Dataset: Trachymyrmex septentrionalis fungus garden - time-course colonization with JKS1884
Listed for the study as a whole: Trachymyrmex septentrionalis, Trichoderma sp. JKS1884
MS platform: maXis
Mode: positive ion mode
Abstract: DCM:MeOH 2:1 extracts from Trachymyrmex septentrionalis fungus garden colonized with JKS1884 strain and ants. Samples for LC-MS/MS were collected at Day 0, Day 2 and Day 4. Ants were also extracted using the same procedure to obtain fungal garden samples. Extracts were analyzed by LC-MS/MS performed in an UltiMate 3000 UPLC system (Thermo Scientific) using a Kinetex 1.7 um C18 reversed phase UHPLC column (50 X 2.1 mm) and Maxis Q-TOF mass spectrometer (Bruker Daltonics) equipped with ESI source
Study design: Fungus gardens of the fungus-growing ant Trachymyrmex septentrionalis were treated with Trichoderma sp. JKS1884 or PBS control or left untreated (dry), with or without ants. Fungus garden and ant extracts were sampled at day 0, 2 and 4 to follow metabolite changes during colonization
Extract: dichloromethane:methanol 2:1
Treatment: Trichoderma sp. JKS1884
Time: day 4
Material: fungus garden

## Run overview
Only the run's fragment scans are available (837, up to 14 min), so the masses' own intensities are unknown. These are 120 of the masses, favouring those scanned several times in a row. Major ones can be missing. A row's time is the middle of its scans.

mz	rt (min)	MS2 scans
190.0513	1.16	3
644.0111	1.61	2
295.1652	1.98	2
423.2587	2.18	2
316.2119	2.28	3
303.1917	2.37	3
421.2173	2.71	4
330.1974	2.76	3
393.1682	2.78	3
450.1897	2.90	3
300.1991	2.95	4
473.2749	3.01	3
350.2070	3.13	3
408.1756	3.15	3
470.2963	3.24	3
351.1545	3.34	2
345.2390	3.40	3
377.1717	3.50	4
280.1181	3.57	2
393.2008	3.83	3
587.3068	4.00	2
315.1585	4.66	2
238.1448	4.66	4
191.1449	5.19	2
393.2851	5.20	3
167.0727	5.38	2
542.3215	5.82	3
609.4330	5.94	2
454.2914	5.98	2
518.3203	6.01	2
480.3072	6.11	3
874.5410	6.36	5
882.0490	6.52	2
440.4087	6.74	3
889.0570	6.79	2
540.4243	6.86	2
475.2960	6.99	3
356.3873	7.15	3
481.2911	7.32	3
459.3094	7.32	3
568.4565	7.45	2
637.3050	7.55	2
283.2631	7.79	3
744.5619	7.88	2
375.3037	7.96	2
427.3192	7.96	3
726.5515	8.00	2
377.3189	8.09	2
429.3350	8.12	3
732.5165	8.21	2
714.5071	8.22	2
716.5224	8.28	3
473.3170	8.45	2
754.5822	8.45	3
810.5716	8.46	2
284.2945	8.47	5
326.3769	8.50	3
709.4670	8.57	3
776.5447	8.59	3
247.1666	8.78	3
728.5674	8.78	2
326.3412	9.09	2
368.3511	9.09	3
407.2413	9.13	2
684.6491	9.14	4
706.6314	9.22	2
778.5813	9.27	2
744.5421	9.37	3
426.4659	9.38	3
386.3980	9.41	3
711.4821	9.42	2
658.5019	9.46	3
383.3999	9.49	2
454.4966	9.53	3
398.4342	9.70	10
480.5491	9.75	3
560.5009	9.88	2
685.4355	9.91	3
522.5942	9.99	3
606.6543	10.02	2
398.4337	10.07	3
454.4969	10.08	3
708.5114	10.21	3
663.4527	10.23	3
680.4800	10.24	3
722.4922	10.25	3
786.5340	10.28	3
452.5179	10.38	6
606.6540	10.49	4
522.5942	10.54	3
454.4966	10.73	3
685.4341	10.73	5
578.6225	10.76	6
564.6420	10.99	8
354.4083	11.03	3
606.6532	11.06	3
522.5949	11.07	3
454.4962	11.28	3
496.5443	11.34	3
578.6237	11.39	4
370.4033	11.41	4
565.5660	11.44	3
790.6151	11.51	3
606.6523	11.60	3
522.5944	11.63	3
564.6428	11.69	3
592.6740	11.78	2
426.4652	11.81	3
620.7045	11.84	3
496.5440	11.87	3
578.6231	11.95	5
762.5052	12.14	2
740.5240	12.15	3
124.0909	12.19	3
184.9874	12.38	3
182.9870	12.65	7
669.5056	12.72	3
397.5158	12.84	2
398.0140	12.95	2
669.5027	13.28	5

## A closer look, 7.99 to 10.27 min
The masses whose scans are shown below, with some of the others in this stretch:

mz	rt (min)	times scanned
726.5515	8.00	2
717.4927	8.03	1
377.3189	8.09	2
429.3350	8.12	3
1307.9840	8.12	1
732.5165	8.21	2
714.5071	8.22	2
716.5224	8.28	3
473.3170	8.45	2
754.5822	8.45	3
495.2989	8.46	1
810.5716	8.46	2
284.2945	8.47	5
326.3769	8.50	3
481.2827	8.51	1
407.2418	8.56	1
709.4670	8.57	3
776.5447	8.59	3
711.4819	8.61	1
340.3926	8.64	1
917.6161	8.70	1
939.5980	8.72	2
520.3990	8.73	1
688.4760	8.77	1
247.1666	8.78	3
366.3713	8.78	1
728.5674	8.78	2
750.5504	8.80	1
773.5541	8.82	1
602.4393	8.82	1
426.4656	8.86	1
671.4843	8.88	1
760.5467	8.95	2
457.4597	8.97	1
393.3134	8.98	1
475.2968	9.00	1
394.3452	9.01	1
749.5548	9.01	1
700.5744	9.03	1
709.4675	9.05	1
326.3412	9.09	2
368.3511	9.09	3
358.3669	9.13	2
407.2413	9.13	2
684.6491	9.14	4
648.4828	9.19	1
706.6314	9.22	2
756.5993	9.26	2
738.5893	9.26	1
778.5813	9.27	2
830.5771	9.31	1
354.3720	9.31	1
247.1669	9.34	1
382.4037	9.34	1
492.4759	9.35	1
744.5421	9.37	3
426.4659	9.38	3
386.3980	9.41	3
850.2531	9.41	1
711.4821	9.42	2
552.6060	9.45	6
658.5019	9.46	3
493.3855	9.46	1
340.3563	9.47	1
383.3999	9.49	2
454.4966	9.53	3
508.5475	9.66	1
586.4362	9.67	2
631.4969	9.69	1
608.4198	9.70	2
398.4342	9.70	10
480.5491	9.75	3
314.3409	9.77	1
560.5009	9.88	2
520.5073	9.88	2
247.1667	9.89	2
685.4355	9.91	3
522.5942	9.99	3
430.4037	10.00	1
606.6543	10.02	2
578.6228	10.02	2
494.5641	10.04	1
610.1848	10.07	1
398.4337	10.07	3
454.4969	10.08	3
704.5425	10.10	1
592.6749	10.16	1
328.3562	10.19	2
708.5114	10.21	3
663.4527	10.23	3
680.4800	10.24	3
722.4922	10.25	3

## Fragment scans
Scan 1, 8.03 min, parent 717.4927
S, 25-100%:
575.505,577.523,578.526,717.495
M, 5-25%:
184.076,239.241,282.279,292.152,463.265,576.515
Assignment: Ion formula probably C42H69O9+. This spectrum alone may not be enough to confirm it.

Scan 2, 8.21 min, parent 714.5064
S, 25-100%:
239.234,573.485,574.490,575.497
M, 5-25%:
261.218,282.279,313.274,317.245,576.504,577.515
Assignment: Ion C39H73NO8P+, likely [M+H]+ of C39H72NO8P; structure open. Class: Glycerophospholipids.
Annotated peaks: 282.279: C18H36NO+; 313.274: C19H37O3+; 576.504: C36H66NO4+

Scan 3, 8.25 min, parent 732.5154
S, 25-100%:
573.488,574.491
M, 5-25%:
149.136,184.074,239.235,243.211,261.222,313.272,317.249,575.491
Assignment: Ion formula probably C39H75NO9P+.
Annotated peaks: 184.074: C5H15NO4P+; 243.211: C18H27+; 261.222: C18H29O+; 317.249: C21H33O2+; 573.488: C37H65O4+

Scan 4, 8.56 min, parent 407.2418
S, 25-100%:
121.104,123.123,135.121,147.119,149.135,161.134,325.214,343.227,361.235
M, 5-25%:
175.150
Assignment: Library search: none. No confident formula. Neutral losses: CH2O2 + H2O to 343.227. Low-mass fragments fit 161.134 C12H17+.

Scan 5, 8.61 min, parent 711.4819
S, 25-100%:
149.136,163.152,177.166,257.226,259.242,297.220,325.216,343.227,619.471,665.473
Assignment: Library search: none. No confident formula.

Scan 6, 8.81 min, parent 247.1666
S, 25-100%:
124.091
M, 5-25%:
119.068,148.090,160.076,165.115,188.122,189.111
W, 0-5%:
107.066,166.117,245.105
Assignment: Composition C12H19N6+; not identified further. This scan alone may not settle the call. Much of the strong signal is not assigned to this ion.

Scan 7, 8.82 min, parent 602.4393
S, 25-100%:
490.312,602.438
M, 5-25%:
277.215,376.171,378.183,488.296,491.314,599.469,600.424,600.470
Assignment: Ion formula probably C34H61NNaO6+. This scan alone may not settle the call.

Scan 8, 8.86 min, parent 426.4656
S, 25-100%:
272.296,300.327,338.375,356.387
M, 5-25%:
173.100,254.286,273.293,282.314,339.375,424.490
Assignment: Ion formula probably C28H60NO+. This scan alone may not settle the call.

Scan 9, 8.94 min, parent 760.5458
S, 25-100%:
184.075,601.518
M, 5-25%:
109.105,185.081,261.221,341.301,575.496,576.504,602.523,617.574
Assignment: Ion formula probably C41H79NO9P+.
Annotated peaks: 261.221: C18H29O+; 576.504: C36H66NO4+; 617.574: C37H77O6+

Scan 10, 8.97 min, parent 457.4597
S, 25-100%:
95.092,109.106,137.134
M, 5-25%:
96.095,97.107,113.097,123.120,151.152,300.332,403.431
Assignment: Ion formula probably C29H61O3+. This ion alone may not settle the call. Much of the strong signal is not assigned to this ion.

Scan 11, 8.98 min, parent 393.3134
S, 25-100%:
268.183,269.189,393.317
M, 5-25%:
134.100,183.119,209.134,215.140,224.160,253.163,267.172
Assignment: Ion formula probably C28H41O+. This scan alone may not settle the call.
Annotated peaks: 183.119: C14H15+; 209.134: C16H17+; 268.183: C19H24O+•; 393.317: C28H41O+ (precursor)
Chance of each structure: 0.19 Ergosterol peroxide, CC(C)C(C)C=CC(C)C1CCC2C1(C)CCC1C23C=CC2(CC(O)CCC12C)OO3 as [M+H-2H2O]+; 0.13 Ergosta-4,6,8(14),22-tetraen-3-one, CC(C)C(C)C=CC(C)C1CCC2=C3C=CC4=CC(=O)CCC4(C)C3CCC21C as [M+H]+; 0.08 C=C1C(=CC=C2CCCC3(C)C2CCC3C(C)C=CC=CC=O)CC(C)CC1C as [M+H]+; 0.04 CC(C)C(C)C=CC(C)C1CCC2C3C=CC4=CC(=O)CCC4(C)C3=CCC12C as [M+H]+; 0.56 other

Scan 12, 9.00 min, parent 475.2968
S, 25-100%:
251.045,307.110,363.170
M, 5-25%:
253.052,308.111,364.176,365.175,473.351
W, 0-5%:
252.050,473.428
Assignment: Composition C28H44O4P+; not identified further. This scan alone may not settle the call.

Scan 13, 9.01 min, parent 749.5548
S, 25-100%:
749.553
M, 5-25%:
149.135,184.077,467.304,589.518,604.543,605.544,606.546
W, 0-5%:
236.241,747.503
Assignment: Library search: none. No confident formula.

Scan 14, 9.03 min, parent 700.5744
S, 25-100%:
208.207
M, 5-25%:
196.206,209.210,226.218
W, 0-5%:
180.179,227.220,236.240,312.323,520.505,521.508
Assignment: Likely the lipid HexCer 34:1;O2 (C40H77NO8, [M+H]+).
Annotated peaks: 196.206: C13H26N+; 208.207: C14H26N+; 226.218: C14H28NO+; 236.240: C16H30N+

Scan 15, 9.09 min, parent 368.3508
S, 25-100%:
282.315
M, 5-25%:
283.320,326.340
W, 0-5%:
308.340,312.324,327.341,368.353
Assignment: Composition C23H46NO2+; not identified further. This scan alone may not settle the call.
Annotated peaks: 282.315: C19H40N+; 368.353: C23H46NO2+ (precursor)

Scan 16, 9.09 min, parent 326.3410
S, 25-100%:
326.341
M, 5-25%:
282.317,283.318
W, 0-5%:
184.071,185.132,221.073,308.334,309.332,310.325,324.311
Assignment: Composition C21H44NO+; not identified further.
Annotated peaks: 282.317: C19H40N+; 308.334: C21H42N+; 326.341: C21H44NO+ (precursor)
Chance of each structure for C21H43NO [M+H]+: 0.14 1-octadecylazetidin-3-ol, CCCCCCCCCCCCCCCCCCN1CC(O)C1; 0.86 other

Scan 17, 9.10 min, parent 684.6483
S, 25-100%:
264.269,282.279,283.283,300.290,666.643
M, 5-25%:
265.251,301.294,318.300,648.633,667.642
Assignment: Tentatively the lipid Cer 42:0;O4 (C42H85NO5, [M+H]+).
Annotated peaks: 264.269: C18H34N+; 282.279: C18H36NO+; 300.290: C18H38NO2+; 318.300: C18H40NO3+; 648.633: C42H82NO3+; 666.643: C42H84NO4+

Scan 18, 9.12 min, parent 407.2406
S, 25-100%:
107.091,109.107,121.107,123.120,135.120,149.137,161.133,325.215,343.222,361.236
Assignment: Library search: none. No confident formula. Low-mass fragments fit 161.133 C12H17+.

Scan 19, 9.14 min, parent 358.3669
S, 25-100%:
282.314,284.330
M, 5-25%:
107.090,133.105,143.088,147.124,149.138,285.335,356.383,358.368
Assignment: Composition C22H48NO2+; not identified further.

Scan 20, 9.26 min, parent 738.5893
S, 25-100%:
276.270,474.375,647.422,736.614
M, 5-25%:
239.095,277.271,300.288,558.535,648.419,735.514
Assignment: Ion formula probably C43H80NO8+.
Annotated peaks: 239.095: C15H13NO2+•; 276.270: C19H34N+; 474.375: C30H50O4+•

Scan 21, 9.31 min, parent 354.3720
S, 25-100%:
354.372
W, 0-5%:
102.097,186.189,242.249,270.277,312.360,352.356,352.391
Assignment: Composition C23H48NO+; not identified further. This scan alone may not settle the call.

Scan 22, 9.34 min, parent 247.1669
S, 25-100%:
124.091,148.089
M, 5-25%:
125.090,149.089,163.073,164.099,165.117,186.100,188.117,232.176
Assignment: Ion formula probably C12H19N6+. This spectrum alone may not be enough to confirm it. Much of the strong signal is not assigned to this ion.

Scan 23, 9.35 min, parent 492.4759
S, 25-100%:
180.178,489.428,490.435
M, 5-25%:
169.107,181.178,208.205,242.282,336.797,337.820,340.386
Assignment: Ion formula probably C32H62NO2+. This scan alone may not settle the call. Much of the strong signal is not assigned to this ion.

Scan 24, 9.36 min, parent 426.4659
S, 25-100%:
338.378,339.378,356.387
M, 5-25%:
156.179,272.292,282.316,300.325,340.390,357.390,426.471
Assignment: Ion formula probably C28H60NO+. This scan alone may not settle the call.

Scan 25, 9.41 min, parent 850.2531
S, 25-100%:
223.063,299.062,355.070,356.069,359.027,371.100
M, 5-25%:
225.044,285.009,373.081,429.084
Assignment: Reads as siloxane background ion.

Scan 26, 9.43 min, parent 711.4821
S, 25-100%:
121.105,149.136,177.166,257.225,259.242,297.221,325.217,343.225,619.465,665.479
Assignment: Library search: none. No confident formula. Neutral losses: CH2O2 to 665.479.

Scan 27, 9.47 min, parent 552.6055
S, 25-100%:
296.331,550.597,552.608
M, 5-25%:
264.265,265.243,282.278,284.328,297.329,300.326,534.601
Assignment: Ion formula probably C37H78NO+. This scan alone may not settle the call.

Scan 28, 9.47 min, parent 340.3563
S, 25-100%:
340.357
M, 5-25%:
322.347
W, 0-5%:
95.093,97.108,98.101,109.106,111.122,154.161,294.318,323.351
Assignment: Ion C22H46NO+, likely [M+H]+ of C22H45NO; structure open.
Annotated peaks: 294.318: C20H40N+; 322.347: C22H44N+; 340.357: C22H46NO+ (precursor)
Chance of each structure for C22H45NO [M+H]+: 0.28 2-[[(Z)-icos-11-enyl]amino]ethanol, CCCCCCCCC=CCCCCCCCCCCNCCO; 0.06 3-(nonadec-1-enylamino)propan-1-ol, CCCCCCCCCCCCCCCCCC=CNCCCO; 0.03 CCCCCCCCCCCCCCCCC1CCC(O)C(C)N1 (in silico); 0.63 other

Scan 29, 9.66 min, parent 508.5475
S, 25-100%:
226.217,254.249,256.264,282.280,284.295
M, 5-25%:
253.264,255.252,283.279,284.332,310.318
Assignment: Composition C34H70NO+; not identified further. This scan alone may not settle the call.
Annotated peaks: 226.217: C14H28NO+; 254.249: C16H32NO+; 256.264: C16H34NO+; 282.280: C18H36NO+; 284.295: C18H38NO+; 284.332: C19H42N+
Chance of each structure for C34H69NO [M+H]+: 0.13 N-octadecylhexadecanamide, CCCCCCCCCCCCCCCCCCNC(=O)CCCCCCCCCCCCCCC; 0.87 other

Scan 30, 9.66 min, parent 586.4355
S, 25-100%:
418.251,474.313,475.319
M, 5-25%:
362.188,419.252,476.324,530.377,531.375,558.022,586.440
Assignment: Ion C36H61NO3P+, likely [M+H]+ of C36H60NO3P; structure open. Class: Benzene and substituted derivatives.
Annotated peaks: 362.188: C20H29NO3P+; 418.251: C24H37NO3P+; 474.313: C28H45NO3P+; 530.377: C32H53NO3P+; 586.440: C36H61NO3P+ (precursor)
Chance of each structure for C36H60NO3P [M+H]+: 0.11 CCCCN(CCCC)P(=O)(Oc1ccc(C(C)(C)C)cc1C(C)(C)C)Oc1ccc(C(C)(C)C)cc1C(C)(C)C (in silico); 0.03 CC(C)(C)c1cc(C(C)(C)C)c(OP(N)(=O)Oc2c(C(C)(C)C)cc(C(C)(C)C)cc2C(C)(C)C)c(C(C)(C)C)c1 (in silico); 0.86 other

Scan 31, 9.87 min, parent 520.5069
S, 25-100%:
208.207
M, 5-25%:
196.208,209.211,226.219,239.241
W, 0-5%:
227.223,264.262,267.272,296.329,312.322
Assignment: Ion formula probably C34H66NO2+. This scan alone may not settle the call.
Annotated peaks: 196.208: C13H26N+; 208.207: C14H26N+; 226.219: C14H28NO+

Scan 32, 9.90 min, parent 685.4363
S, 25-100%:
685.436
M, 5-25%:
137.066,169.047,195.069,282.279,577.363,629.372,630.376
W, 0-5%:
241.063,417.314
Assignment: Composition C42H63NaO4P+; not identified further. This ion alone may not settle the call.

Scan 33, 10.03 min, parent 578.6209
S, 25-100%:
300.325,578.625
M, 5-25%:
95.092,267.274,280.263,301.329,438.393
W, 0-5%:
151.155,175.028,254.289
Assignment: Ion formula probably C39H80NO+.

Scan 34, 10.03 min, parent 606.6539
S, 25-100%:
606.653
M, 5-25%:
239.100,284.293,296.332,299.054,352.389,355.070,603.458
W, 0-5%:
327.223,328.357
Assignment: Reads as siloxane background ion. This scan alone may not settle the call.

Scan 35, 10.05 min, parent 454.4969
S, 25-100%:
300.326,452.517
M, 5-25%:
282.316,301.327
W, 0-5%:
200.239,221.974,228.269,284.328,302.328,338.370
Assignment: Ion formula probably C30H64NO+.
Annotated peaks: 282.316: C19H40N+; 300.326: C19H42NO+

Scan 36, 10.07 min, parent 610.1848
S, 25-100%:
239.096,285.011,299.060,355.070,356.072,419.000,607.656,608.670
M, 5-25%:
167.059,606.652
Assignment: Reads as siloxane background ion. This scan alone may not settle the call.

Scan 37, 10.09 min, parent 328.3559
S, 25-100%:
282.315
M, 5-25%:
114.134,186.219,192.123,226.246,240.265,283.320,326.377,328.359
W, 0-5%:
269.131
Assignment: Composition C21H46NO+; not identified further. This scan alone may not settle the call.

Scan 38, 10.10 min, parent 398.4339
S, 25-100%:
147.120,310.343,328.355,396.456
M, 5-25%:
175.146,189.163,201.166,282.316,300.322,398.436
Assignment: Ion formula probably C26H56NO+. This scan alone may not settle the call. Much of the strong signal is not assigned to this ion.

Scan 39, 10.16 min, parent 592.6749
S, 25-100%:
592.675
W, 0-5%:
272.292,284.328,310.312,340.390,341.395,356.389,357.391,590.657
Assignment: Ion formula probably C41H86N+. This scan alone may not settle the call.

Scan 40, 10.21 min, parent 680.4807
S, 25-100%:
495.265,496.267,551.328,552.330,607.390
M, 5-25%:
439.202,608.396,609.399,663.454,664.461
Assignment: Ion formula probably C42H67NO4P+.

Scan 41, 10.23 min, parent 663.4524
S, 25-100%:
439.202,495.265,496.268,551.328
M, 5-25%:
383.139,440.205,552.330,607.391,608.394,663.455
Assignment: Level 2: Tris(2,4-di-tert-butylphenyl)phosphate | C42H63O4P | [M+H]+ | CC(C)(C)c1ccc(OP(=O)(Oc2ccc(C(C)(C)C)cc2C(C)(C)C)Oc2ccc(C(C)(C)C)cc2C(C)(C)C)c(C(C)(C)C)c1.
Annotated peaks: 495.265: C30H40O4P+; 551.328: C34H48O4P+; 607.391: C38H56O4P+; 663.455: C42H64O4P+ (precursor)

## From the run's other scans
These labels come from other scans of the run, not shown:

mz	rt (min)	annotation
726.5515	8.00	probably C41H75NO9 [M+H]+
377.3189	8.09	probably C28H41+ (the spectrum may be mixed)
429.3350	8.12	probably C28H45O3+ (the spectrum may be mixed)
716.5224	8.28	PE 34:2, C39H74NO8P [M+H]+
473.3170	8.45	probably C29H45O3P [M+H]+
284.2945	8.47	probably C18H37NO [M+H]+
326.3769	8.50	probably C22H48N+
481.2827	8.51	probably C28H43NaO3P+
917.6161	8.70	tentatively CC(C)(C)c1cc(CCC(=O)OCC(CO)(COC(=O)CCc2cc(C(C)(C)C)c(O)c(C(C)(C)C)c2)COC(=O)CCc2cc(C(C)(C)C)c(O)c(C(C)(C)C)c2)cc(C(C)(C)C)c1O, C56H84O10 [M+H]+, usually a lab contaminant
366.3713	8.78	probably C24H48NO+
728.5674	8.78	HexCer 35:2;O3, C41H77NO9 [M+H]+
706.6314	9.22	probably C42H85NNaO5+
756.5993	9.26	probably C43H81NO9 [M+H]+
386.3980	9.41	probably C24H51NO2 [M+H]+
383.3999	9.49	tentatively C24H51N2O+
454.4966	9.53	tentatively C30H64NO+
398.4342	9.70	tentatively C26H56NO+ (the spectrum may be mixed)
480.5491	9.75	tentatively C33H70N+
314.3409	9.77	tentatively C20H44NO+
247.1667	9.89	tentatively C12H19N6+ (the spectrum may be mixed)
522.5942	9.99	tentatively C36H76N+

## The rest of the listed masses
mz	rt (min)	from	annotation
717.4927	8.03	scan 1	tentatively C42H69O9+
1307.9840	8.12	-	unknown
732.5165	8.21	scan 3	tentatively C39H75NO9P+
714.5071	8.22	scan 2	probably C39H72NO8P [M+H]+
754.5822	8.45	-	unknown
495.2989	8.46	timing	probably [M+Na]+ of the molecule that gives 473.3170 (C29H45O3P)
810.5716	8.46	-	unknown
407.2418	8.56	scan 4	unknown
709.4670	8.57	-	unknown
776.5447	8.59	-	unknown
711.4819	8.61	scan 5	unknown
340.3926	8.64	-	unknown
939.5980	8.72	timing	probably [M+Na]+ of the molecule that gives 917.6161 (C56H84O10), usually a lab contaminant
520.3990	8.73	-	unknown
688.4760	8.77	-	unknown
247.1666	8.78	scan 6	probably C12H19N6+ (the spectrum may be mixed)
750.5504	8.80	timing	probably [M+Na]+ of the molecule that gives 728.5674 (HexCer 35:2;O3)
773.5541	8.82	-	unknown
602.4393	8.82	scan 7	tentatively C34H61NNaO6+
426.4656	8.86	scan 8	tentatively C28H60NO+
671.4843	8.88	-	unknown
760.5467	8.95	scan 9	tentatively C41H79NO9P+
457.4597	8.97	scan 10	tentatively C29H61O3+ (the spectrum may be mixed)
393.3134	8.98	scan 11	tentatively C28H41O+
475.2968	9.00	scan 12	probably C28H44O4P+
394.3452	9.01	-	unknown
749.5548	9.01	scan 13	unknown
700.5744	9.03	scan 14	likely HexCer 34:1;O2, C40H77NO8 [M+H]+
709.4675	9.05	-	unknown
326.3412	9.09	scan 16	C21H44NO+
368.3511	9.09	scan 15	probably C23H46NO2+
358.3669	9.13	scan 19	probably C22H48NO2+
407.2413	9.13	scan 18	unknown
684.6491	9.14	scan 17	tentatively Cer 42:0;O4, C42H85NO5 [M+H]+
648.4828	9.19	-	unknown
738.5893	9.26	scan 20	tentatively C43H80NO8+
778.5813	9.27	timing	probably [M+Na]+ of the molecule that gives 756.5993 (C43H81NO9)
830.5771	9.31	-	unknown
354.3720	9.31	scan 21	probably C23H48NO+
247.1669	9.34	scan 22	tentatively C12H19N6+ (the spectrum may be mixed)
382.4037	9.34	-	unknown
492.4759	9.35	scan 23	tentatively C32H62NO2+ (the spectrum may be mixed)
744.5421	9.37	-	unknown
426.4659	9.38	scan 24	tentatively C28H60NO+
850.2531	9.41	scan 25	probably a siloxane background ion
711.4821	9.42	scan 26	unknown
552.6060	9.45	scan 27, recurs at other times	tentatively C37H78NO+ (perhaps background, or a peak's tail)
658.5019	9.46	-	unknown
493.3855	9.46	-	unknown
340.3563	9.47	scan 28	probably C22H45NO [M+H]+
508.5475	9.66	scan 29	probably C34H70NO+
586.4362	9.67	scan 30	probably C36H60NO3P [M+H]+
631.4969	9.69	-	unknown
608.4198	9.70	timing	probably [M+Na]+ of the molecule that gives 586.4362 (C36H60NO3P)
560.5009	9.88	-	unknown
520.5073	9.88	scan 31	tentatively C34H66NO2+
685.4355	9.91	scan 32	probably C42H63NaO4P+
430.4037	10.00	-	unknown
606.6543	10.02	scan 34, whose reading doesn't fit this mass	unknown
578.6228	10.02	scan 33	tentatively C39H80NO+
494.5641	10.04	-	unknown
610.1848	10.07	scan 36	probably a siloxane background ion
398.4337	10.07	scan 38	tentatively C26H56NO+ (the spectrum may be mixed)
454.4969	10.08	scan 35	tentatively C30H64NO+
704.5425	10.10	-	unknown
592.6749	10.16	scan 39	tentatively C41H86N+
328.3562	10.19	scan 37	probably C21H46NO+
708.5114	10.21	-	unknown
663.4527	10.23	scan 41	putatively Tris(2,4-di-tert-butylphenyl)phosphate, C42H63O4P [M+H]+, usually a lab contaminant
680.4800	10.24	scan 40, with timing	probably [M+NH4]+ of the molecule that gives 663.4527 (putatively Tris(2,4-di-tert-butylphenyl)phosphate), usually a lab contaminant
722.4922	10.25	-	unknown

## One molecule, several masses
- At 8.45 min, 2 masses probably come from one molecule, C29H45O3P: 473.3170 [M+H]+ and 495.2989 [M+Na]+.
- At 8.70 min, 2 masses probably come from one molecule, tentatively CC(C)(C)c1cc(CCC(=O)OCC(CO)(COC(=O)CCc2cc(C(C)(C)C)c(O)c(C(C)(C)C)c2)COC(=O)CCc2cc(C(C)(C)C)c(O)c(C(C)(C)C)c2)cc(C(C)(C)C)c1O (C56H84O10), usually a lab contaminant: 917.6161 [M+H]+ and 939.5980 [M+Na]+.
- At 8.78 min, 2 masses probably come from one molecule, HexCer 35:2;O3 (C41H77NO9): 728.5674 [M+H]+ and 750.5504 [M+Na]+.
- At 9.26 min, 2 masses probably come from one molecule, C43H81NO9: 756.5993 [M+H]+ and 778.5813 [M+Na]+.
- At 9.67 min, 2 masses probably come from one molecule, C36H60NO3P: 586.4362 [M+H]+ and 608.4198 [M+Na]+.
- At 10.23 min, 2 masses probably come from one molecule, putatively Tris(2,4-di-tert-butylphenyl)phosphate (C42H63O4P), usually a lab contaminant: 663.4527 [M+H]+ and 680.4800 [M+NH4]+.